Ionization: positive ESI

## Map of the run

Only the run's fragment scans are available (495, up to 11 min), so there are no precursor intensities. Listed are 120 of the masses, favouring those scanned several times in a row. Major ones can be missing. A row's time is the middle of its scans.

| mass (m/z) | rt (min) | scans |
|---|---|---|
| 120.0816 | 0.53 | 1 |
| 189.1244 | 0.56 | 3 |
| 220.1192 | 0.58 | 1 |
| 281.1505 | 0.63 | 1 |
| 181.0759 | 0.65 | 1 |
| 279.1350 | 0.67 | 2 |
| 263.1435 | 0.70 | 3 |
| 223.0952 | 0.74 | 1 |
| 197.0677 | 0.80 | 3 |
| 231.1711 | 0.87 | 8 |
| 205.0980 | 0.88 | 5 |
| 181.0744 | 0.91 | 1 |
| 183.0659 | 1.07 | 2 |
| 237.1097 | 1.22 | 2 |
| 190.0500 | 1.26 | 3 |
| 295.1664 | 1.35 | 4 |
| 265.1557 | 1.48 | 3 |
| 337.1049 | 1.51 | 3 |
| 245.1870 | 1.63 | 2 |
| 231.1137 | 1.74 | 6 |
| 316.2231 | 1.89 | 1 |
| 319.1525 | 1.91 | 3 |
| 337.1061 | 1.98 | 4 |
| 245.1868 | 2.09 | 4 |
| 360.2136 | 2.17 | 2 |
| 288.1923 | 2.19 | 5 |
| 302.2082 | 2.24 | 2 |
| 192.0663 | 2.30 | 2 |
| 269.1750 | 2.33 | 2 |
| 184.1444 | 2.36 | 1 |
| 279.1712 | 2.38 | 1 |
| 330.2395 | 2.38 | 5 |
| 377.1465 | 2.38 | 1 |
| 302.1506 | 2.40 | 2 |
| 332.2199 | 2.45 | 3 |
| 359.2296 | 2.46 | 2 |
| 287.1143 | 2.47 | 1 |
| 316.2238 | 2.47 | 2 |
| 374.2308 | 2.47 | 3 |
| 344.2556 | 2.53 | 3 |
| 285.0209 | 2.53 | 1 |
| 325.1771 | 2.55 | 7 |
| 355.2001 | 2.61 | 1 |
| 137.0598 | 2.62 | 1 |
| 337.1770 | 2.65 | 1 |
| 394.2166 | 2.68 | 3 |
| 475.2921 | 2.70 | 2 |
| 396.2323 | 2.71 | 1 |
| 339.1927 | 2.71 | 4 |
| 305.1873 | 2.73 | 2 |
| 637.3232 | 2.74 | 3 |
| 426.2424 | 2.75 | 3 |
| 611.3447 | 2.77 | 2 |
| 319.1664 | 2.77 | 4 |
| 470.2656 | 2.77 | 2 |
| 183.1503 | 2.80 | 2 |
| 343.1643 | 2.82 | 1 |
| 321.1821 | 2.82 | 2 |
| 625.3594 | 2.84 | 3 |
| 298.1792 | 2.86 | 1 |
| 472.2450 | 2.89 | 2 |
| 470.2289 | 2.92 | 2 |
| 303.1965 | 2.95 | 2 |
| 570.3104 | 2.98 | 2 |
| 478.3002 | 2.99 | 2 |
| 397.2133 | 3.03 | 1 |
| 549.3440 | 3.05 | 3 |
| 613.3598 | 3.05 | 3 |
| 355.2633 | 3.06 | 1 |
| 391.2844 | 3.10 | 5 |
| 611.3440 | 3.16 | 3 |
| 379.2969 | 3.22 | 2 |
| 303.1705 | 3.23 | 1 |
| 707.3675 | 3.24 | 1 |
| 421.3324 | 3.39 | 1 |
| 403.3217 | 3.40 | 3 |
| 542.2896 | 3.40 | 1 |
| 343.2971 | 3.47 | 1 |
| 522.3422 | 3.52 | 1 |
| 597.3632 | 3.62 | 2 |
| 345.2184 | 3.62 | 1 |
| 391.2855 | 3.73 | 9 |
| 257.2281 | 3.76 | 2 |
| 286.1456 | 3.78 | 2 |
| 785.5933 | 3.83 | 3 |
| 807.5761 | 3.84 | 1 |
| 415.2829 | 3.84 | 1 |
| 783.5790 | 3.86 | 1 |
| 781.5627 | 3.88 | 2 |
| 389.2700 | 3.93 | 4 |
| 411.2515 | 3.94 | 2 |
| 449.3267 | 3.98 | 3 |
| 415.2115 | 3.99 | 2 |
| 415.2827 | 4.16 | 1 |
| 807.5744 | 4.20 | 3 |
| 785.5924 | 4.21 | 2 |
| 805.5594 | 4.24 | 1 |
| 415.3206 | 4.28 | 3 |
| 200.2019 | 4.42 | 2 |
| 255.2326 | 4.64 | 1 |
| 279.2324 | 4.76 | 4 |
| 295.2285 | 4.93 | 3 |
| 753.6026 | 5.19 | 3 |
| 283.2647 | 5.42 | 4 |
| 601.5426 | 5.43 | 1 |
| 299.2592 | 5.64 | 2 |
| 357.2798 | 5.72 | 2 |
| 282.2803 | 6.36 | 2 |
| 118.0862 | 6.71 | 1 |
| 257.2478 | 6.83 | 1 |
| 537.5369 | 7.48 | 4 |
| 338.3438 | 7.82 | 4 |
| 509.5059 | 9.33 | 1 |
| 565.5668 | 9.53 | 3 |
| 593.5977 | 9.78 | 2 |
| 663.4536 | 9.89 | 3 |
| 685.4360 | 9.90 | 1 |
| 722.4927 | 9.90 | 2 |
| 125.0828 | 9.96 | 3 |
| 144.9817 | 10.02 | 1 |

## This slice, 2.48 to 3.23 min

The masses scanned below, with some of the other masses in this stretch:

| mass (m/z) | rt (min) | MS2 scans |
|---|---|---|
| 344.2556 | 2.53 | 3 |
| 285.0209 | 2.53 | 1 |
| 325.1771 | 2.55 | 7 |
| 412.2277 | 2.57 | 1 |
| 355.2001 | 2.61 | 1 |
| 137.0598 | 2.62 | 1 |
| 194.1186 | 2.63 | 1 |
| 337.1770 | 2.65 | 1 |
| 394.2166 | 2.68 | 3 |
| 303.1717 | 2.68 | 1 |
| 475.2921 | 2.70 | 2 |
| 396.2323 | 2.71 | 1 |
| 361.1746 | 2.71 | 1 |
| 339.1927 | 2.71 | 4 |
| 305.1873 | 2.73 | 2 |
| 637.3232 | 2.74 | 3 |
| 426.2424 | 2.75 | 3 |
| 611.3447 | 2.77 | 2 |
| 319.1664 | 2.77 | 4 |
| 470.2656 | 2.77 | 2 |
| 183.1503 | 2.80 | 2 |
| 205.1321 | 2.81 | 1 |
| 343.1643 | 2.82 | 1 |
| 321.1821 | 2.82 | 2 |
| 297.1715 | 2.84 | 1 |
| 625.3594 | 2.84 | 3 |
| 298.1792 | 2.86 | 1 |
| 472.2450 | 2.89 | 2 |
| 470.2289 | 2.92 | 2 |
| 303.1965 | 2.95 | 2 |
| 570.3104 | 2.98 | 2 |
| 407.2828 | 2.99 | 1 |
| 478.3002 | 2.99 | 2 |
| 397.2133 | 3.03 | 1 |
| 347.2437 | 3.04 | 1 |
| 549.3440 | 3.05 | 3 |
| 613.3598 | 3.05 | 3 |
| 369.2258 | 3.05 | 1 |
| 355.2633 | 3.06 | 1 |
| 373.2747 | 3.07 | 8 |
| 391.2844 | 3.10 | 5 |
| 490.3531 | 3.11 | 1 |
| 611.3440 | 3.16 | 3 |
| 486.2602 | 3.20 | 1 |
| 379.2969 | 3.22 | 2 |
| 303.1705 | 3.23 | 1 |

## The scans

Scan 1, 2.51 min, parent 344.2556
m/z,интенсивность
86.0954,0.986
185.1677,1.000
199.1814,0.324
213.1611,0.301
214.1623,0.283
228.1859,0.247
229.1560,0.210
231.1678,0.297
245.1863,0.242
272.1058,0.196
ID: Tentative composition C17H34N3O4+. This scan alone may not settle the call. Some main peaks are unassigned, so the spectrum may be mixed.

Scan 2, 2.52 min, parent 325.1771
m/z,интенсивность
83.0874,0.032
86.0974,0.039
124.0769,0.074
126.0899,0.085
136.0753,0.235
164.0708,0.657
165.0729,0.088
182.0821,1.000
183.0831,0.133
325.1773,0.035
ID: Tentative composition C16H25N2O5+. This scan alone may not settle the call. Confidence 0.68.
Fragment ions:
  325.1773 C16H25N2O5+ precursor
  182.0821 C9H12NO3+
  164.0708 C9H10NO2+
  136.0753 C8H10NO+

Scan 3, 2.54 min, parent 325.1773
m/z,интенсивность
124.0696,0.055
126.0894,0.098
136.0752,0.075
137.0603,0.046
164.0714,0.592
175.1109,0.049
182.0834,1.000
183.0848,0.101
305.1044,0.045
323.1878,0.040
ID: Tentative composition C16H25N2O5+. This scan alone may not settle the call. Some main peaks are unassigned, so the spectrum may be mixed.

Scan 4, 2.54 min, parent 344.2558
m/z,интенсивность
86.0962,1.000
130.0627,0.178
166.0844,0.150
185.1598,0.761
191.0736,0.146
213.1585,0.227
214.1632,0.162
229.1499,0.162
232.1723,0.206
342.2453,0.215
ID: The ion is C17H34N3O4+. This scan alone may not settle the call. Some main peaks are unassigned, so the spectrum may be mixed.

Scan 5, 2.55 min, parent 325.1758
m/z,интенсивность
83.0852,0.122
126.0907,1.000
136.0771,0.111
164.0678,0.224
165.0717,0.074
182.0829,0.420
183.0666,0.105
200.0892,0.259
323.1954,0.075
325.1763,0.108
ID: Likely formula C16H24N2O5 ([M+H]+, ion C16H25N2O5+). This scan alone may not settle the call. Confidence 0.72.
Fragment ions:
  325.1763 C16H25N2O5+ precursor
  126.0907 C7H12NO+
  83.0852 C6H11+

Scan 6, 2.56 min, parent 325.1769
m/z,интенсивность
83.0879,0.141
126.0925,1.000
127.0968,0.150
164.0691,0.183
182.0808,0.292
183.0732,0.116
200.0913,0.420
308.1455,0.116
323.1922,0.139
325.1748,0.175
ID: Tentative composition C16H25N2O5+. This scan alone may not settle the call.

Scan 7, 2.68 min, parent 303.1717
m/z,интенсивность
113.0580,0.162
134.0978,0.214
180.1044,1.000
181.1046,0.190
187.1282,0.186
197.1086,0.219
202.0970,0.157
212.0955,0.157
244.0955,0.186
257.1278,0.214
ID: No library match. Formula: undetermined.

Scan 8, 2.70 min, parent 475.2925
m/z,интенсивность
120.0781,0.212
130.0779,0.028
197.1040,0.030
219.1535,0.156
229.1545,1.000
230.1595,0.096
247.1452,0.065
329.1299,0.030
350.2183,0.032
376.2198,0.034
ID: Likely formula C25H38N4O5 ([M+H]+, ion C25H39N4O5+). Confidence 0.94.
Fragment ions:
  247.1452 C14H19N2O2+
  229.1545 C11H21N2O3+
Candidates for C25H38N4O5 [M+H]+, with the chance of each:
  0.12 CCC(C)C(NC(=O)C1CCCN1C(=O)C(Cc1ccccc1)NC(=O)C(N)C(C)C)C(=O)O (in silico)
  0.05 CC(C)CC(NC(=O)C1CCCN1C(=O)C(Cc1ccccc1)NC(=O)C(N)C(C)C)C(=O)O (in silico)
  0.83 something else

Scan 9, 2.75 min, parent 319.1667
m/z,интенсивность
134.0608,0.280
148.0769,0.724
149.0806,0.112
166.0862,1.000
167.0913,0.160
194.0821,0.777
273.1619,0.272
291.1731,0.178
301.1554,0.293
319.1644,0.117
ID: Likely formula C17H22N2O4 ([M+H]+, ion C17H23N2O4+). Confidence 0.90.
Fragment ions:
  319.1644 C17H23N2O4+ precursor
  301.1554 C17H21N2O3+ loss of H2O
  194.0821 C10H12NO3+
  166.0862 C9H12NO2+
  134.0608 C8H8NO+

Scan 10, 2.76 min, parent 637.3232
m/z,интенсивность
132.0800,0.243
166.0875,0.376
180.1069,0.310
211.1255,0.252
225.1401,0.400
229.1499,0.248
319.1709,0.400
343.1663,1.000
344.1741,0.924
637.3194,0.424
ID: Elutes with scan 9, and the two masses fit one molecule, C17H22N2O4, as [M+H]+ there and [2M+H]+ here. So this ion is probably C34H45N4O8+.
Fragment ions:
  637.3194 C34H45N4O8+ precursor
  344.1741 C22H22N3O+
  343.1663 C19H23N2O4+
  319.1709 C22H23O2+
  132.0800 C9H10N+

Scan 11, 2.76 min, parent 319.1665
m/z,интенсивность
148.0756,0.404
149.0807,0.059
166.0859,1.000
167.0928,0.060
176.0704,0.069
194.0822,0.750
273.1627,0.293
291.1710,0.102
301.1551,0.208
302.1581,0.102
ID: Likely formula C17H22N2O4 ([M+H]+, ion C17H23N2O4+). Confidence 0.94.
Fragment ions:
  301.1551 C17H21N2O3+ loss of H2O
  291.1710 C16H23N2O3+ loss of CO
  194.0822 C10H12NO3+
  176.0704 C10H10NO2+
  166.0859 C9H12NO2+
  148.0756 C9H10NO+

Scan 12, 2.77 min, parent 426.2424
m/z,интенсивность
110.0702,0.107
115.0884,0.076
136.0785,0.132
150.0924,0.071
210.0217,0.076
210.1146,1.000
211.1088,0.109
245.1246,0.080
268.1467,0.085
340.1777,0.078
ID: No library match. Candidate ion formulas, none certain: C21H36N3O4S+ 0.11.

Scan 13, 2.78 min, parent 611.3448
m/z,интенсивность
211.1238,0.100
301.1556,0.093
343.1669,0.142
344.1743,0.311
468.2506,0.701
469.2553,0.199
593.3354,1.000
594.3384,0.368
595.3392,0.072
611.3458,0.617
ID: Likely formula C33H46N4O7 ([M+H]+, ion C33H47N4O7+). Confidence 0.97. Likely class: Tetrapyrroles and derivatives.
Fragment ions:
  611.3458 C33H47N4O7+ precursor
  593.3354 C33H45N4O6+ loss of H2O
  344.1743 C22H22N3O+
  301.1556 C17H21N2O3+
  211.1238 C14H15N2+

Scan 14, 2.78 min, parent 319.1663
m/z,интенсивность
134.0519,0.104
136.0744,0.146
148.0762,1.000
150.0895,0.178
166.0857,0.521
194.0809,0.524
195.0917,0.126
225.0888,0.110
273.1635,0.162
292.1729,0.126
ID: Likely formula C17H22N2O4 ([M+H]+, ion C17H23N2O4+). Confidence 0.80.
Fragment ions:
  194.0809 C10H12NO3+
  166.0857 C9H12NO2+
  148.0762 C9H10NO+
Candidates for C17H22N2O4 [M+H]+, with the chance of each:
  0.15 CCc1c(Cc2[nH]c(C(=O)O)c(C)c2CC)[nH]c(C(=O)O)c1C
  0.85 something else

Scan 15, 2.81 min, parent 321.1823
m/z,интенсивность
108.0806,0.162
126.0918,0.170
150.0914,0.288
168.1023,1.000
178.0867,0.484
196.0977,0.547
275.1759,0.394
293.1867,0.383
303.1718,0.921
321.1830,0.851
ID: Likely formula C17H24N2O4 ([M+H]+, ion C17H25N2O4+). Confidence 0.90.
Fragment ions:
  321.1830 C17H25N2O4+ precursor
  303.1718 C17H23N2O3+ loss of H2O
  293.1867 C16H25N2O3+ loss of CO
  275.1759 C16H23N2O2+ loss of CH2O2
  196.0977 C10H14NO3+
  178.0867 C10H12NO2+
  168.1023 C9H14NO2+
  150.0914 C9H12NO+
  126.0918 C7H12NO+
  108.0806 C7H10N+

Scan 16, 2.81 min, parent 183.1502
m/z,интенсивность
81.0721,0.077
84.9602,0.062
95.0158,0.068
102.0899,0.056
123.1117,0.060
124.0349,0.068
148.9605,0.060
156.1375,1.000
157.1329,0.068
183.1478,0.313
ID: Likely formula C10H18N2O ([M+H]+, ion C10H19N2O+). This scan alone may not settle the call. Confidence 0.91.
Fragment ions:
  183.1478 C10H19N2O+ precursor
  157.1329 C8H17N2O+ loss of C2H2
  156.1375 C9H18NO+ loss of HCN

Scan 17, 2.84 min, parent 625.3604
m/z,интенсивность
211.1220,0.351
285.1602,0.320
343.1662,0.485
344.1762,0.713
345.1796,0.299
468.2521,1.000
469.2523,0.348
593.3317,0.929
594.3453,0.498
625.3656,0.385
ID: Likely formula C34H48N4O7 ([M+H]+, ion C34H49N4O7+). This scan alone may not settle the call. Confidence 0.86.
Fragment ions:
  625.3656 C34H49N4O7+ precursor
  593.3317 C33H45N4O6+ loss of CH4O
  468.2521 C31H34NO3+
  344.1762 C22H22N3O+
  343.1662 C19H23N2O4+
  285.1602 C17H21N2O2+
  211.1220 C14H15N2+

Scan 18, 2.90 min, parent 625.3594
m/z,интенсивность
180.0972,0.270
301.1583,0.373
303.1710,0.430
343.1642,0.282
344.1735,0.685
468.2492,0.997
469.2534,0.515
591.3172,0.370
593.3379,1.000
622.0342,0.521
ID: Likely formula C34H48N4O7 ([M+H]+, ion C34H49N4O7+). This scan alone may not settle the call. Confidence 0.86.
Fragment ions:
  591.3172 C33H43N4O6+
  469.2534 C26H35N3O5+•
  468.2492 C26H34N3O5+
  344.1735 C22H22N3O+
  343.1642 C19H23N2O4+
  303.1710 C17H23N2O3+
  301.1583 C22H21O+
  180.0972 C5H14N3O4+

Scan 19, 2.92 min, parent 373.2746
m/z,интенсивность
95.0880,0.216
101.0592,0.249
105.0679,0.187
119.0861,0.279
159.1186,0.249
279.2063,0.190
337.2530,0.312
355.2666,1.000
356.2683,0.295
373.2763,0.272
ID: The ion is C24H37O3+.

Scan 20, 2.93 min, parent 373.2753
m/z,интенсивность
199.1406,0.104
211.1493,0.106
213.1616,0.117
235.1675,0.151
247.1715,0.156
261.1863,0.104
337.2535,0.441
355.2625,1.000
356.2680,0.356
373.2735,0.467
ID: The ion is C24H37O3+. This scan alone may not settle the call. Confidence 0.95.
Fragment ions:
  373.2735 C24H37O3+ precursor
  355.2625 C24H35O2+ loss of H2O
  337.2535 C24H33O+ loss of 2 H2O
  261.1863 C17H25O2+
  235.1675 C15H23O2+
  211.1493 C16H19+

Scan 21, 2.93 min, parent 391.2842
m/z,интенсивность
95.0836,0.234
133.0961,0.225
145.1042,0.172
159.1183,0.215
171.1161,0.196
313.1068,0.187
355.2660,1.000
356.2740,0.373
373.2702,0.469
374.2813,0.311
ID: Tentative composition C24H39O4+. This scan alone may not settle the call. Some main peaks are unassigned, so the spectrum may be mixed.

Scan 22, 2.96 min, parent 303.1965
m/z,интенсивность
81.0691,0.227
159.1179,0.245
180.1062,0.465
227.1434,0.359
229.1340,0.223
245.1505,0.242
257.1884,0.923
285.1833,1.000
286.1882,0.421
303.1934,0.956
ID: The ion is C19H27O3+. Confidence 0.94.
Fragment ions:
  303.1934 C19H27O3+ precursor
  285.1833 C19H25O2+ loss of H2O
  257.1884 C18H25O+ loss of CH2O2
  227.1434 C16H19O+ loss of C3H8O2
  81.0691 C6H9+

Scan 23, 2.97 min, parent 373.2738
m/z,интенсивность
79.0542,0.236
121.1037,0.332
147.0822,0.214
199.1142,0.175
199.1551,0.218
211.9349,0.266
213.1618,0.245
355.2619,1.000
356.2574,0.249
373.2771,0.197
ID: The ion is C24H37O3+. Some main peaks are unassigned, so the spectrum may be mixed.

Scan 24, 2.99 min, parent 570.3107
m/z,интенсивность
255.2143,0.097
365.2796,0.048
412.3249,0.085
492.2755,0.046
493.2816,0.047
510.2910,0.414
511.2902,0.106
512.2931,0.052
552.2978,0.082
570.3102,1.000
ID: Tentative composition C29H48NO8S+. This scan alone may not settle the call. Confidence 0.84.
Fragment ions:
  570.3102 C29H48NO8S+ precursor
  552.2978 C29H46NO7S+ loss of H2O
  510.2910 C27H44NO6S+ loss of C2H4O2
  492.2755 C27H42NO5S+ loss of C2H6O3
  255.2143 C16H31S+

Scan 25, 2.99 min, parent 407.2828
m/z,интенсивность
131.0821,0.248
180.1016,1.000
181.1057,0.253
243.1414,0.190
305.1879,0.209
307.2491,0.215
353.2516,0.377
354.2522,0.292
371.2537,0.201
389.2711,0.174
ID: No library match. Formula: undetermined. Mass differences fit H2O to 389.2711, 3 H2O to 353.2516.

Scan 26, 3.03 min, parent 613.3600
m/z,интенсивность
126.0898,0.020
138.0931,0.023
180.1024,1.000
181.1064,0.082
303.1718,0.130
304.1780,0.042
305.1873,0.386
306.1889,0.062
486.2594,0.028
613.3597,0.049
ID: Tentative composition C33H49N4O7+. Confidence 0.70. Likely class: Tetrapyrroles and derivatives.
Fragment ions:
  613.3597 C33H49N4O7+ precursor
  305.1873 C17H25N2O3+
  303.1718 C17H23N2O3+
  180.1024 C10H14NO2+

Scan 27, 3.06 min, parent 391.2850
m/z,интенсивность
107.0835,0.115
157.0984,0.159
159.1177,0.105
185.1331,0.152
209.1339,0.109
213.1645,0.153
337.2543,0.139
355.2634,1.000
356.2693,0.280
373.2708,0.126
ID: The ion is C24H39O4+. Confidence 1.00. Likely class: Steroids and steroid derivatives.
Fragment ions:
  373.2708 C24H37O3+ loss of H2O
  355.2634 C24H35O2+ loss of 2 H2O
  337.2543 C24H33O+ loss of 3 H2O
  213.1645 C16H21+
  185.1331 C14H17+
  159.1177 C12H15+

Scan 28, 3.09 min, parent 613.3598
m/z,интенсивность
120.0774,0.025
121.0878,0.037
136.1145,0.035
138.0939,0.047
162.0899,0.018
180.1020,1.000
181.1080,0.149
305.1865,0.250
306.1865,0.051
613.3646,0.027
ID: Tentative composition C33H49N4O7+. Confidence 0.70. Likely class: Tetrapyrroles and derivatives.
Fragment ions:
  613.3646 C33H49N4O7+ precursor
  306.1865 C21H24NO+
  305.1865 C17H25N2O3+
  180.1020 C10H14NO2+

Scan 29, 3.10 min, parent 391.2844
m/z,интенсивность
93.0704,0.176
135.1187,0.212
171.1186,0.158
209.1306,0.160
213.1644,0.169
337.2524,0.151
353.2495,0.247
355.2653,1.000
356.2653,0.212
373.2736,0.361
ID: The ion is C24H39O4+.

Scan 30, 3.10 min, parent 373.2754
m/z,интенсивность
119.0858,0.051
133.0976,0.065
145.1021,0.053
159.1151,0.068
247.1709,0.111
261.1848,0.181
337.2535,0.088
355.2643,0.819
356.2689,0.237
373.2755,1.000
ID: The ion is C24H37O3+. Confidence 1.00. Likely class: Steroids and steroid derivatives.
Fragment ions:
  373.2755 C24H37O3+ precursor
  355.2643 C24H35O2+ loss of H2O
  337.2535 C24H33O+ loss of 2 H2O
  261.1848 C17H25O2+
  145.1021 C11H13+
  119.0858 C9H11+

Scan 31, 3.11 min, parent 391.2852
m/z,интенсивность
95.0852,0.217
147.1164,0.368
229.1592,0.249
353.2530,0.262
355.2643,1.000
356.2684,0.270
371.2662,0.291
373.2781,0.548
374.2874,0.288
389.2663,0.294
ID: The ion is C24H39O4+.

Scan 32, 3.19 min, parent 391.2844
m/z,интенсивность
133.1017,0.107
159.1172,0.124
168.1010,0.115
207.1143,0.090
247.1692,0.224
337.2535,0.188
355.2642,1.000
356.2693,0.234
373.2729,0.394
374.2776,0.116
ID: The ion is C24H39O4+. Confidence 1.00. Likely class: Steroids and steroid derivatives.
Fragment ions:
  373.2729 C24H37O3+ loss of H2O
  355.2642 C24H35O2+ loss of 2 H2O
  337.2535 C24H33O+ loss of 3 H2O
  247.1692 C16H23O2+
  159.1172 C12H15+
  133.1017 C10H13+

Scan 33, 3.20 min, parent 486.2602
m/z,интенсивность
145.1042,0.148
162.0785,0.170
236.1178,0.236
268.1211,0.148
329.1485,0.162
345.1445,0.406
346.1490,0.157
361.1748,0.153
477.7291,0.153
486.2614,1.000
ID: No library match. Formula: undetermined.

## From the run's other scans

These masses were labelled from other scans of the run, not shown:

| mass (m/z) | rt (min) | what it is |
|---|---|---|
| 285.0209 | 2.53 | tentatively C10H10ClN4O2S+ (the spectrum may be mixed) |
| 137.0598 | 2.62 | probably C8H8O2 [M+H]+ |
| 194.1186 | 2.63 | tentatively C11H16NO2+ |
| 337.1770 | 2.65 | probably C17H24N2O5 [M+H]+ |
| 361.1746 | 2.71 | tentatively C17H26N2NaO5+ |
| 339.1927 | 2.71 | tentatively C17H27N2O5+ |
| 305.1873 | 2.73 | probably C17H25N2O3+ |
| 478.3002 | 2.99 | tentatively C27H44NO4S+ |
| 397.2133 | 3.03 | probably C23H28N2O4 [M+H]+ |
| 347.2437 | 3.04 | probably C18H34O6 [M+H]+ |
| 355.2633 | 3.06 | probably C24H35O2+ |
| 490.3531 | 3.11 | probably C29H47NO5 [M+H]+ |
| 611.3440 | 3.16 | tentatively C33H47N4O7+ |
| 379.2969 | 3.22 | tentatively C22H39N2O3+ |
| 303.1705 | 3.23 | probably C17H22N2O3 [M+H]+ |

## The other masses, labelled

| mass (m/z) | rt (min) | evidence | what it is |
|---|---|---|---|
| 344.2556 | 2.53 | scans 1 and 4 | tentatively C17H34N3O4+ (the spectrum may be mixed) |
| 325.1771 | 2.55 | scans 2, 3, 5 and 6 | probably C16H24N2O5 [M+H]+ |
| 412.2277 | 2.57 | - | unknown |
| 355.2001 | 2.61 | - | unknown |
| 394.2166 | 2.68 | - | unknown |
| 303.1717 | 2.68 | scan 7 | unknown |
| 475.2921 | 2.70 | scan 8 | probably C25H38N4O5 [M+H]+ |
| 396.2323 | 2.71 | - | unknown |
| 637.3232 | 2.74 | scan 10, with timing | probably [2M+H]+ of the molecule that gives 319.1664 (C17H22N2O4) |
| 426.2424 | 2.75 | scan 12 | unknown |
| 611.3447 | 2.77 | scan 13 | probably C33H46N4O7 [M+H]+ |
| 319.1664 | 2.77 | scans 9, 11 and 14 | probably C17H22N2O4 [M+H]+ |
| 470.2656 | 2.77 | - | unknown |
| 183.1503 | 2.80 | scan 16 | probably C10H18N2O [M+H]+ |
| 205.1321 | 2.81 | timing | probably [M+Na]+ of the molecule that gives 183.1503 (C10H18N2O) |
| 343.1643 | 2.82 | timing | probably [M+Na]+ of the molecule that gives 321.1821 (C17H24N2O4) |
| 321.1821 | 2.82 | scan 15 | probably C17H24N2O4 [M+H]+ |
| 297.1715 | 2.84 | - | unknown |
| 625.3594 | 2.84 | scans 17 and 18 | probably C34H48N4O7 [M+H]+ |
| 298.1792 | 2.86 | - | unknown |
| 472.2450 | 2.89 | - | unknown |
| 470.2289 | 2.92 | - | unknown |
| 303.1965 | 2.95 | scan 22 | C19H27O3+ |
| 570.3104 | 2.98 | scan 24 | tentatively C29H48NO8S+ |
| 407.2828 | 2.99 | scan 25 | unknown |
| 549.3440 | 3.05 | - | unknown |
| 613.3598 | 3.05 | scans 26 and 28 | tentatively C33H49N4O7+ |
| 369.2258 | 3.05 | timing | probably [M+Na]+ of the molecule that gives 347.2437 (C18H34O6) |
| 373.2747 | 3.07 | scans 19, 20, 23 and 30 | probably C24H37O3+ |
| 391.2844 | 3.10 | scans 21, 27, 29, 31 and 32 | tentatively C24H39O4+ (the spectrum may be mixed) |
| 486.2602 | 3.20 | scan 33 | unknown |

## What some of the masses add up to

- At 2.77 min, 2 masses probably come from one molecule, C17H22N2O4: 319.1664 [M+H]+ and 637.3232 [2M+H]+.
- At 2.80 min, 2 masses probably come from one molecule, C10H18N2O: 183.1503 [M+H]+ and 205.1321 [M+Na]+.
- At 2.82 min, 2 masses probably come from one molecule, C17H24N2O4: 321.1821 [M+H]+ and 343.1643 [M+Na]+.
- At 3.04 min, 2 masses probably come from one molecule, C18H34O6: 347.2437 [M+H]+ and 369.2258 [M+Na]+.